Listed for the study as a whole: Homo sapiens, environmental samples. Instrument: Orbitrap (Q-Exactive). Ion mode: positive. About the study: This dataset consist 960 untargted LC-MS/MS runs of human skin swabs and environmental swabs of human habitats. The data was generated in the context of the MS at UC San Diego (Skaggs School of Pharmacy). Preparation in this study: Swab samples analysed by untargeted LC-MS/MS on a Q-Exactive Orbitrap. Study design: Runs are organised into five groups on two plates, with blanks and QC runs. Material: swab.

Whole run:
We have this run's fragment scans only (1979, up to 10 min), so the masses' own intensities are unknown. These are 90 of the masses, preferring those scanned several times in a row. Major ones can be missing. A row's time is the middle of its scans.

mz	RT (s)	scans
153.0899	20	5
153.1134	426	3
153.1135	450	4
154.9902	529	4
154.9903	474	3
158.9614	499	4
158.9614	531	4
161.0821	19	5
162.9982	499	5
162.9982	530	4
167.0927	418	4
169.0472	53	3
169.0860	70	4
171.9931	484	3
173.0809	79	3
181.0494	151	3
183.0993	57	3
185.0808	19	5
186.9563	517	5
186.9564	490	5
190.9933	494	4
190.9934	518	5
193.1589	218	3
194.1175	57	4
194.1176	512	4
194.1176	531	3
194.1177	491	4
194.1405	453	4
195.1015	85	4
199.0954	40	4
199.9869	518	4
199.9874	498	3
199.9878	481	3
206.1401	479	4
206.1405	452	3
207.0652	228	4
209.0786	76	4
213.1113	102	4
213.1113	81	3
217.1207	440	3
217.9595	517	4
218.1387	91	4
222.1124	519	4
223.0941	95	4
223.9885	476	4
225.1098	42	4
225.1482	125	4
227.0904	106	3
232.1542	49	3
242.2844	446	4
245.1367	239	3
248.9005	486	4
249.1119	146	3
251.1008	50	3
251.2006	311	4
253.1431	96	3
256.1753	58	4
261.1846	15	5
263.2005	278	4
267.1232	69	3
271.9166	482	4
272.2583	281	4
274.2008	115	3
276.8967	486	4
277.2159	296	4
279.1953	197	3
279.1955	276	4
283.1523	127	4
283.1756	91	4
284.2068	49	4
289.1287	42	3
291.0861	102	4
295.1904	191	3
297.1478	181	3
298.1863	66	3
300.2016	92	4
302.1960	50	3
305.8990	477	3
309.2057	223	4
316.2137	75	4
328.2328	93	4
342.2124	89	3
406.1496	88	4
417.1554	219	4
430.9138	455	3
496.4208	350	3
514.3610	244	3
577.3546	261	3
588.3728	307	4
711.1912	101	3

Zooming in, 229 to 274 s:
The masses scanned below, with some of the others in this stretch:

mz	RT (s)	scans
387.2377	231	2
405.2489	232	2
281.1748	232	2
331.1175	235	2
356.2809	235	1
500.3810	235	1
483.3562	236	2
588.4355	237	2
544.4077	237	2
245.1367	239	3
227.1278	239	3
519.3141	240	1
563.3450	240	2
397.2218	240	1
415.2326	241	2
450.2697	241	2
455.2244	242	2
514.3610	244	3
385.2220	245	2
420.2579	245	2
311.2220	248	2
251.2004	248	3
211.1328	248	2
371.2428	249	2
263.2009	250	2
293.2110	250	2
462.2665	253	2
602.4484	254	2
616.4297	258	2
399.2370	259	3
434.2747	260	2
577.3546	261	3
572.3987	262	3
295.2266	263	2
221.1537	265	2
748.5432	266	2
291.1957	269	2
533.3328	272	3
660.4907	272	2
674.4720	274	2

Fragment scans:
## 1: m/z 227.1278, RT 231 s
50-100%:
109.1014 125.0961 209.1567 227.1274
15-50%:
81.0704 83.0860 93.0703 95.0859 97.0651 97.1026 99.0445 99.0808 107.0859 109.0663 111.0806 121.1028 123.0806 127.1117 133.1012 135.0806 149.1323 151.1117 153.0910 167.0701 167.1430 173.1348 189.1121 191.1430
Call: Composition C12H19O4+; not identified further. Possibly formed in the source. Estimated probability 0.99.
Fragment ions:
227.1274 C12H19O4+ (precursor)
189.1121 C9H17O4+
167.0701 C9H11O3+
153.0910 C9H13O2+
151.1117 C10H15O+
149.1323 C11H17+
135.0806 C9H11O+
133.1012 C10H13+
127.1117 C8H15O+
111.0806 C7H11O+
109.1014 C8H13+
107.0859 C8H11+
99.0808 C6H11O+
99.0445 C5H7O2+
97.0651 C6H9O+
95.0859 C7H11+
93.0703 C7H9+
83.0860 C6H11+
81.0704 C6H9+

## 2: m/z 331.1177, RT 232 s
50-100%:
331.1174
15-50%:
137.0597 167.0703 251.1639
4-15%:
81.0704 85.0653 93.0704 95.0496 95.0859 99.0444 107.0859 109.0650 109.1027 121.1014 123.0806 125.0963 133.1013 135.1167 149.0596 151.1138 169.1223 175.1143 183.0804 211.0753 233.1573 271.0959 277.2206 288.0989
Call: Composition C18H19O6+; not identified further. Estimated probability 0.97.
Fragment ions:
331.1174 C18H19O6+ (precursor)
288.0989 C16H16O5+•
271.0959 C16H15O4+
211.0753 C14H11O2+
183.0804 C13H11O+
167.0703 C9H11O3+
149.0596 C9H9O2+
137.0597 C8H9O2+
135.1167 C10H15+
133.1013 C10H13+
121.1014 C9H13+
109.0650 C7H9O+
107.0859 C8H11+
99.0444 C5H7O2+
95.0859 C7H11+
95.0496 C6H7O+
93.0704 C7H9+
85.0653 C5H9O+
81.0704 C6H9+

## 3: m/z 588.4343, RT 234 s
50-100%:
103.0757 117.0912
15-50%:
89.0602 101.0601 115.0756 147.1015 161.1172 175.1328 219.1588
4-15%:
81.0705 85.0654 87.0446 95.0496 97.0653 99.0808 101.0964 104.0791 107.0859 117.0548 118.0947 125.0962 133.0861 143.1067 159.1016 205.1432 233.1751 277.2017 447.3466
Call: Small ions: 161.1172 C8H17O3+, 147.1015 C7H15O3+, 143.1067 C8H15O2+, 133.0861 C6H13O3+, 117.0912 C6H13O2+, 117.0548 C5H9O3+, 115.0756 C6H11O2+, 103.0757 C5H11O2+, 101.0964 C6H13O+, 101.0601 C5H9O2+, 99.0808 C6H11O+, 97.0653 C6H9O+, 89.0602 C4H9O2+, 87.0446 C4H7O2+, 81.0705 C6H9+. Formula: undetermined. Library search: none.

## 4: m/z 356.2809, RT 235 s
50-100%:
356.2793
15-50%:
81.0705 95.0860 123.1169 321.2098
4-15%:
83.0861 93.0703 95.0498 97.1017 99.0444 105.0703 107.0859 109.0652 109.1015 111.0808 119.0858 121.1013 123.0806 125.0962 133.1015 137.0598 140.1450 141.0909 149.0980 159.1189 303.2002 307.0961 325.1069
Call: Tentative composition C20H38NO4+. This scan alone may not settle the call. Estimated probability 0.69.
Fragment ions:
356.2793 C20H38NO4+ (precursor)
141.0909 C8H13O2+
137.0598 C8H9O2+
133.1015 C10H13+
123.1169 C9H15+
121.1013 C9H13+
119.0858 C9H11+
111.0808 C7H11O+
109.1015 C8H13+
109.0652 C7H9O+
107.0859 C8H11+
105.0703 C8H9+
99.0444 C5H7O2+
97.1017 C7H13+
95.0860 C7H11+
95.0498 C6H7O+
93.0703 C7H9+
83.0861 C6H11+
81.0705 C6H9+

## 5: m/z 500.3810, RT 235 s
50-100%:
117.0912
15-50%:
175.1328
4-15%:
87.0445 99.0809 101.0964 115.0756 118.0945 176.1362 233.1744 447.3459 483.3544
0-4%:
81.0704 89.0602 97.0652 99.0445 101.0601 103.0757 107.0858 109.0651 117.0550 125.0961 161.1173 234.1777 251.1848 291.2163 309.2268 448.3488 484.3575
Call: Likely PPG (8), CC(O)COC(C)COC(C)COC(C)COC(C)COC(C)COC(C)COC(C)CO (C24H50O9, [M+NH4]+). Estimated probability 0.76. Class: Organooxygen compounds.
Fragment ions:
483.3544 C24H51O9+
233.1744 C12H25O4+
175.1328 C9H19O3+
117.0912 C6H13O2+
115.0756 C6H11O2+
101.0964 C6H13O+
99.0809 C6H11O+
87.0445 C4H7O2+
Candidates for C24H50O9 [M+NH4]+, with the chance of each:
PPG (8), CC(O)COC(C)COC(C)COC(C)COC(C)COC(C)COC(C)COC(C)CO (0.76)
OCCCOCCCOCCCOCCCOCCCOCCCOCCCOCCCO (0.05)
CC(O)COC(C)COC(C)COC(C)COCC(C)OCC(C)OCC(C)OCC(C)O (0.04)
other (0.15)

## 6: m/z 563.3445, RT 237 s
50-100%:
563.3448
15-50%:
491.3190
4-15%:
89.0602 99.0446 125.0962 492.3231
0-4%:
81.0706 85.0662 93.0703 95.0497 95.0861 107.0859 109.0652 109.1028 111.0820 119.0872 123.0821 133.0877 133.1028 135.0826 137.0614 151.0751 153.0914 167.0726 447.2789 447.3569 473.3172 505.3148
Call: Small ions: 153.0914 C9H13O2+, 109.0652 C7H9O+, 107.0859 C8H11+, 99.0446 C5H7O2+, 95.0861 C7H11+, 95.0497 C6H7O+, 93.0703 C7H9+, 89.0602 C4H9O2+, 81.0706 C6H9+. Formula: undetermined. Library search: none.

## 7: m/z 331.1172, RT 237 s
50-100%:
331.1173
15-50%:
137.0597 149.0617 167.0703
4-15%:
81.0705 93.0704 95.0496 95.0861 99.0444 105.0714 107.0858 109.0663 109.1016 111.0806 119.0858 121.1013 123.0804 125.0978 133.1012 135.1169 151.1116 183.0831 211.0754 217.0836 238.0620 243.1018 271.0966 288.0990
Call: Likely formula C18H18O6 ([M+H]+, ion C18H19O6+). Estimated probability 0.80.
Fragment ions:
331.1173 C18H19O6+ (precursor)
288.0990 C16H16O5+•
271.0966 C16H15O4+
243.1018 C15H15O3+
238.0620 C15H10O3+•
211.0754 C14H11O2+
167.0703 C9H11O3+
151.1116 C10H15O+
137.0597 C8H9O2+
135.1169 C10H15+
133.1012 C10H13+
121.1013 C9H13+
119.0858 C9H11+
111.0806 C7H11O+
109.1016 C8H13+
107.0858 C8H11+
99.0444 C5H7O2+
95.0861 C7H11+
95.0496 C6H7O+
93.0704 C7H9+
81.0705 C6H9+

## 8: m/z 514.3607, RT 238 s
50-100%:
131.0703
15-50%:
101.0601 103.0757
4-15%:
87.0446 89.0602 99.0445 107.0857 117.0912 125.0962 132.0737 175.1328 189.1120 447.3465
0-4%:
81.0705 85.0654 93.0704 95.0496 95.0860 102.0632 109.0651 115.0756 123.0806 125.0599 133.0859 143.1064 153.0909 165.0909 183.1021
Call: Likely formula C24H48O10 ([M+NH4]+, ion C24H52NO10+). Estimated probability 0.78.
Fragment ions:
189.1120 C9H17O4+
175.1328 C9H19O3+
131.0703 C6H11O3+
117.0912 C6H13O2+
107.0857 C8H11+
103.0757 C5H11O2+
101.0601 C5H9O2+
99.0445 C5H7O2+
89.0602 C4H9O2+
87.0446 C4H7O2+

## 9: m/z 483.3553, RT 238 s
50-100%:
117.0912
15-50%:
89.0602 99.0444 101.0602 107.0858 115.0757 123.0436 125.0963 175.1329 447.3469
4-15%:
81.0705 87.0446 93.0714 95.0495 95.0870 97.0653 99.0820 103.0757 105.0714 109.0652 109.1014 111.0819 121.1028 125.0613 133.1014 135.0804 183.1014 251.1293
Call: Appears at about the same time as scan 5, and together they fit one molecule, C24H50O9, as [M+NH4]+ there and [M+H]+ here. From this scan alone: Small ions: 135.0804 C9H11O+, 133.1014 C10H13+, 117.0912 C6H13O2+, 115.0757 C6H11O2+, 109.1014 C8H13+, 109.0652 C7H9O+, 107.0858 C8H11+, 103.0757 C5H11O2+, 101.0602 C5H9O2+, 99.0444 C5H7O2+, 97.0653 C6H9O+, 95.0495 C6H7O+, 89.0602 C4H9O2+, 87.0446 C4H7O2+, 81.0705 C6H9+. Tentative formulas, best first: C23H52N2O6P+ 0.10. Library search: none.

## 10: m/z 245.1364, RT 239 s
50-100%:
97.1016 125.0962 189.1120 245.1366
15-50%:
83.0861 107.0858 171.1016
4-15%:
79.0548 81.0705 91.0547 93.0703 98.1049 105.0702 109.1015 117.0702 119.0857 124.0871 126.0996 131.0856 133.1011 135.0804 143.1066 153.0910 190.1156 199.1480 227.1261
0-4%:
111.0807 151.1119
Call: Mass differences fit H2O to 227.1261. Small ions: 171.1016 C9H15O3+, 143.1066 C8H15O2+, 124.0871 C6H10N3+, 119.0857 C9H11+, 109.1015 C8H13+, 107.0858 C8H11+, 93.0703 C7H9+, 83.0861 C6H11+, 81.0705 C6H9+, 79.0548 C6H7+. Tentative formulas, best first: C10H22NaO5+ 0.19. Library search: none.

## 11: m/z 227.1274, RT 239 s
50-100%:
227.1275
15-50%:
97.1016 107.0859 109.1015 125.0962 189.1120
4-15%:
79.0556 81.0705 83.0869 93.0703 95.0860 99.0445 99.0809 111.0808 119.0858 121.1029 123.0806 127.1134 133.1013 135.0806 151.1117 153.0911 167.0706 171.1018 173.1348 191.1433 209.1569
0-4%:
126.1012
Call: Composition C12H19O4+; not identified further. Possibly formed in the source. Estimated probability 0.99.
Fragment ions:
227.1275 C12H19O4+ (precursor)
189.1120 C9H17O4+
171.1018 C9H15O3+
167.0706 C9H11O3+
153.0911 C9H13O2+
151.1117 C10H15O+
135.0806 C9H11O+
133.1013 C10H13+
119.0858 C9H11+
111.0808 C7H11O+
109.1015 C8H13+
107.0859 C8H11+
99.0809 C6H11O+
99.0445 C5H7O2+
97.1016 C7H13+
95.0860 C7H11+
93.0703 C7H9+
81.0705 C6H9+

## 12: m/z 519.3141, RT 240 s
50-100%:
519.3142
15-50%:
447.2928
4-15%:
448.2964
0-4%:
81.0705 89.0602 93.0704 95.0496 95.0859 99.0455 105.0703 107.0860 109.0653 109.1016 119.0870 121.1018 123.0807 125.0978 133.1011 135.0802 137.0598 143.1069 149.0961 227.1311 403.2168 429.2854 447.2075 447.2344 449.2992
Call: Likely formula C24H48O10 ([M+Na]+, ion C24H48NaO10+). This ion alone may not settle the call. Estimated probability 0.86.
Fragment ions:
519.3142 C24H48NaO10+ (precursor)
447.2928 C21H44NaO8+
149.0961 C10H13O+
109.1016 C8H13+
107.0860 C8H11+
95.0859 C7H11+
93.0704 C7H9+
81.0705 C6H9+

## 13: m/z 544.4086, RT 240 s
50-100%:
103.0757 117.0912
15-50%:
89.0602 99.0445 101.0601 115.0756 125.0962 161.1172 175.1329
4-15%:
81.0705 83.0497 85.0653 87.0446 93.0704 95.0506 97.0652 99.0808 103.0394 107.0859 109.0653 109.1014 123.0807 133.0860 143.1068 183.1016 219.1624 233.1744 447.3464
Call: Likely formula C26H54O10 ([M+NH4]+, ion C26H58NO10+). Estimated probability 0.90.
Fragment ions:
233.1744 C12H25O4+
219.1624 C14H21NO+•
183.1016 C10H15O3+
175.1329 C9H19O3+
161.1172 C8H17O3+
143.1068 C8H15O2+
133.0860 C6H13O3+
117.0912 C6H13O2+
115.0756 C6H11O2+
109.1014 C8H13+
109.0653 C7H9O+
107.0859 C8H11+
103.0757 C5H11O2+
103.0394 C4H7O3+
101.0601 C5H9O2+
99.0808 C6H11O+
99.0445 C5H7O2+
97.0652 C6H9O+
93.0704 C7H9+
89.0602 C4H9O2+
87.0446 C4H7O2+
85.0653 C5H9O+
83.0497 C5H7O+
81.0705 C6H9+
Candidates for C26H54O10 [M+NH4]+, with the chance of each:
CC(O)COC(C)COC(C)COC(C)COC(C)COC(C)COC(C)COC(C)COCCO (in silico) (0.15)
CCOCC(O)COC(C)COC(C)COC(C)COC(C)COC(C)COC(C)COC(C)CO (0.05)
CC(CO)OCC(C)OCC(C)OCC(C)OCC(C)OCC(C)OCC(C)OCC(C)OCCO (in silico) (0.05)
other (0.75)

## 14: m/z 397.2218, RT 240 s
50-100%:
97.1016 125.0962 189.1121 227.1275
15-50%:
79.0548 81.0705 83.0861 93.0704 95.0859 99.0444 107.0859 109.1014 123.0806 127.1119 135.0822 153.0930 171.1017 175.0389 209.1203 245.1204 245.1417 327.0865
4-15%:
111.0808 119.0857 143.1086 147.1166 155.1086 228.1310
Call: Small ions: 171.1017 C9H15O3+, 147.1166 C11H15+, 127.1119 C8H15O+, 119.0857 C9H11+, 111.0808 C7H11O+, 109.1014 C8H13+, 107.0859 C8H11+, 99.0444 C5H7O2+, 97.1016 C7H13+, 95.0859 C7H11+, 93.0704 C7H9+, 83.0861 C6H11+, 81.0705 C6H9+, 79.0548 C6H7+. Formula: undetermined. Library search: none.

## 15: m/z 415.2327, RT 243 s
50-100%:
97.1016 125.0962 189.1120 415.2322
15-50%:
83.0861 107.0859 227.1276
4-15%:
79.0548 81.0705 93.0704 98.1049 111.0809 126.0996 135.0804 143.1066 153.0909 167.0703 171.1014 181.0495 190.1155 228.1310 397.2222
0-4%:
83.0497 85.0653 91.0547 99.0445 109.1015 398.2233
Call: Composition C21H35O8+; not identified further. Estimated probability 0.94.
Fragment ions:
415.2322 C21H35O8+ (precursor)
397.2222 C21H33O7+
227.1276 C12H19O4+
189.1120 C9H17O4+
181.0495 C9H9O4+
171.1014 C9H15O3+
167.0703 C9H11O3+
153.0909 C9H13O2+
143.1066 C8H15O2+
135.0804 C9H11O+
111.0809 C7H11O+
107.0859 C8H11+
97.1016 C7H13+
93.0704 C7H9+
83.0861 C6H11+
81.0705 C6H9+
79.0548 C6H7+

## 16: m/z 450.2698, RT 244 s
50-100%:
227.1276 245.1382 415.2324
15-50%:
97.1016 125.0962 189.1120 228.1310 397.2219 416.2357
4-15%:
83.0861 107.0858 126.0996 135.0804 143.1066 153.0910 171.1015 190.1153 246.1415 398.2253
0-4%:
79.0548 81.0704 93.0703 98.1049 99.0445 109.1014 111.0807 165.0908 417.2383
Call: Tentative composition C21H40NO9+.
Fragment ions:
415.2324 C21H35O8+
397.2219 C21H33O7+
245.1382 C12H21O5+
227.1276 C12H19O4+
189.1120 C9H17O4+
171.1015 C9H15O3+
153.0910 C9H13O2+
143.1066 C8H15O2+
135.0804 C9H11O+
107.0858 C8H11+
97.1016 C7H13+
83.0861 C6H11+

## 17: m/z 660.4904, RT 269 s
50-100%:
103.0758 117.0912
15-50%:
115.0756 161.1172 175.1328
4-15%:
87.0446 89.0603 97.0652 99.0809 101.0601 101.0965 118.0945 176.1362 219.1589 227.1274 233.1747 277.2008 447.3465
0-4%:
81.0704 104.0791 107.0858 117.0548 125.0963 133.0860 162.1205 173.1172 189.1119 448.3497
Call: Likely formula C32H66O12 ([M+NH4]+, ion C32H70NO12+). Estimated probability 0.97.
Fragment ions:
277.2008 C14H29O5+
233.1747 C12H25O4+
227.1274 C12H19O4+
219.1589 C11H23O4+
175.1328 C9H19O3+
161.1172 C8H17O3+
117.0912 C6H13O2+
115.0756 C6H11O2+
103.0758 C5H11O2+
101.0965 C6H13O+
101.0601 C5H9O2+
99.0809 C6H11O+
97.0652 C6H9O+
89.0603 C4H9O2+
87.0446 C4H7O2+
Candidates for C32H66O12 [M+NH4]+, with the chance of each:
CC(O)COC(C)COC(C)COC(C)COC(C)COC(C)COC(C)COC(C)COC(C)COC(C)COCCO (in silico) (0.08)
CC(CO)OCC(C)OCC(C)OCC(C)OCC(C)OCC(C)OCC(C)OCC(C)OCC(C)OCC(C)OCCO (in silico) (0.06)
CCOCC(O)COC(C)COC(C)COC(C)COC(C)COC(C)COC(C)COC(C)COC(C)COC(C)CO (0.04)
other (0.82)

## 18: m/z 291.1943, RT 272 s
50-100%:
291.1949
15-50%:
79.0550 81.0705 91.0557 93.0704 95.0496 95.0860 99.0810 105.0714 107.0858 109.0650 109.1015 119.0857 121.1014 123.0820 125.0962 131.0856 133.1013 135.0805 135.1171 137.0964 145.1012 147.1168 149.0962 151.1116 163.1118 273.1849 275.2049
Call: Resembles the [M+H]+ spectrum of 8-[3-oxo-2-[(E)-pent-2-enyl]cyclopenten-1-yl]octanoic acid (CCC=CCC1=C(CCCCCCCC(=O)O)CCC1=O, m/z 293.2111); the precursor differs by -H2. 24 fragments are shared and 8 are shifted. So [M+H]+ of C18H26O3. The link is tentative.
Fragment ions:
291.1949 C18H27O3+ (precursor)
273.1849 C18H25O2+
163.1118 C11H15O+
149.0962 C10H13O+
147.1168 C11H15+
145.1012 C11H13+
137.0964 C9H13O+
135.1171 C10H15+
135.0805 C9H11O+
133.1013 C10H13+
131.0856 C10H11+
121.1014 C9H13+
119.0857 C9H11+
109.1015 C8H13+
109.0650 C7H9O+
107.0858 C8H11+
95.0860 C7H11+
95.0496 C6H7O+
93.0704 C7H9+
81.0705 C6H9+
79.0550 C6H7+

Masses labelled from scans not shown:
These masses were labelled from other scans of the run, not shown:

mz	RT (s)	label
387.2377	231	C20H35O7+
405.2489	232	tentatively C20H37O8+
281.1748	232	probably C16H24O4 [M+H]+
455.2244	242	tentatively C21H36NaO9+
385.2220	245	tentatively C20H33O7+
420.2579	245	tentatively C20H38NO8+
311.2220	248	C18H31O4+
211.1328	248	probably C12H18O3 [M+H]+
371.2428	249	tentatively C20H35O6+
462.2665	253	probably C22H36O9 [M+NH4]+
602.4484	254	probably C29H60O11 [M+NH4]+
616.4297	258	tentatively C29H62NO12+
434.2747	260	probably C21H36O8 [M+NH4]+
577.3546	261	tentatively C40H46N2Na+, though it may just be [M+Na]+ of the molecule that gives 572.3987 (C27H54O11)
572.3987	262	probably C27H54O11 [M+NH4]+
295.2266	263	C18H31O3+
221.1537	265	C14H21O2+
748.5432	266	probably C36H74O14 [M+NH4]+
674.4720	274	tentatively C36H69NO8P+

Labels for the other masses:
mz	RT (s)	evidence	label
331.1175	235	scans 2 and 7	probably C18H18O6 [M+H]+
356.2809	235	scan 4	tentatively C20H38NO4+
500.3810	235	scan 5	likely PPG (8), C24H50O9 [M+NH4]+, usually a lab contaminant
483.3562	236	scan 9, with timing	probably [M+H]+ of the molecule that gives 500.3810 (likely PPG (8)), usually a lab contaminant
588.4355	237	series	probably an ethoxylated polymer, in a series with steps of C2H4O
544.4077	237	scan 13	probably C26H54O10 [M+NH4]+, in a PEG-type series, so probably a contaminant
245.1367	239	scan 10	unlabelled
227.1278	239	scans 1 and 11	C12H19O4+
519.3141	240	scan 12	probably C24H48O10 [M+Na]+
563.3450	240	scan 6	unlabelled
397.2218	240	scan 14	unlabelled
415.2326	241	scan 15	C21H35O8+
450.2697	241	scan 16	tentatively C21H40NO9+
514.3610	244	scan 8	probably C24H48O10 [M+NH4]+
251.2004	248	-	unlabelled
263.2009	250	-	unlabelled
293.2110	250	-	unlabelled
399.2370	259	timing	probably [M+H-H2O]+ of the molecule that gives 434.2747 (C21H36O8)
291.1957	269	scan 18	probably C18H26O3 [M+H]+
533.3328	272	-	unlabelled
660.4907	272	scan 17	probably C32H66O12 [M+NH4]+

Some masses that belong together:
- At 235 s, 2 masses probably come from one molecule, likely PPG (8) (C24H50O9), usually a lab contaminant: 500.3810 [M+NH4]+ and 483.3562 [M+H]+.
- At 260 s, 2 masses probably come from one molecule, C21H36O8: 434.2747 [M+NH4]+ and 399.2370 [M+H-H2O]+.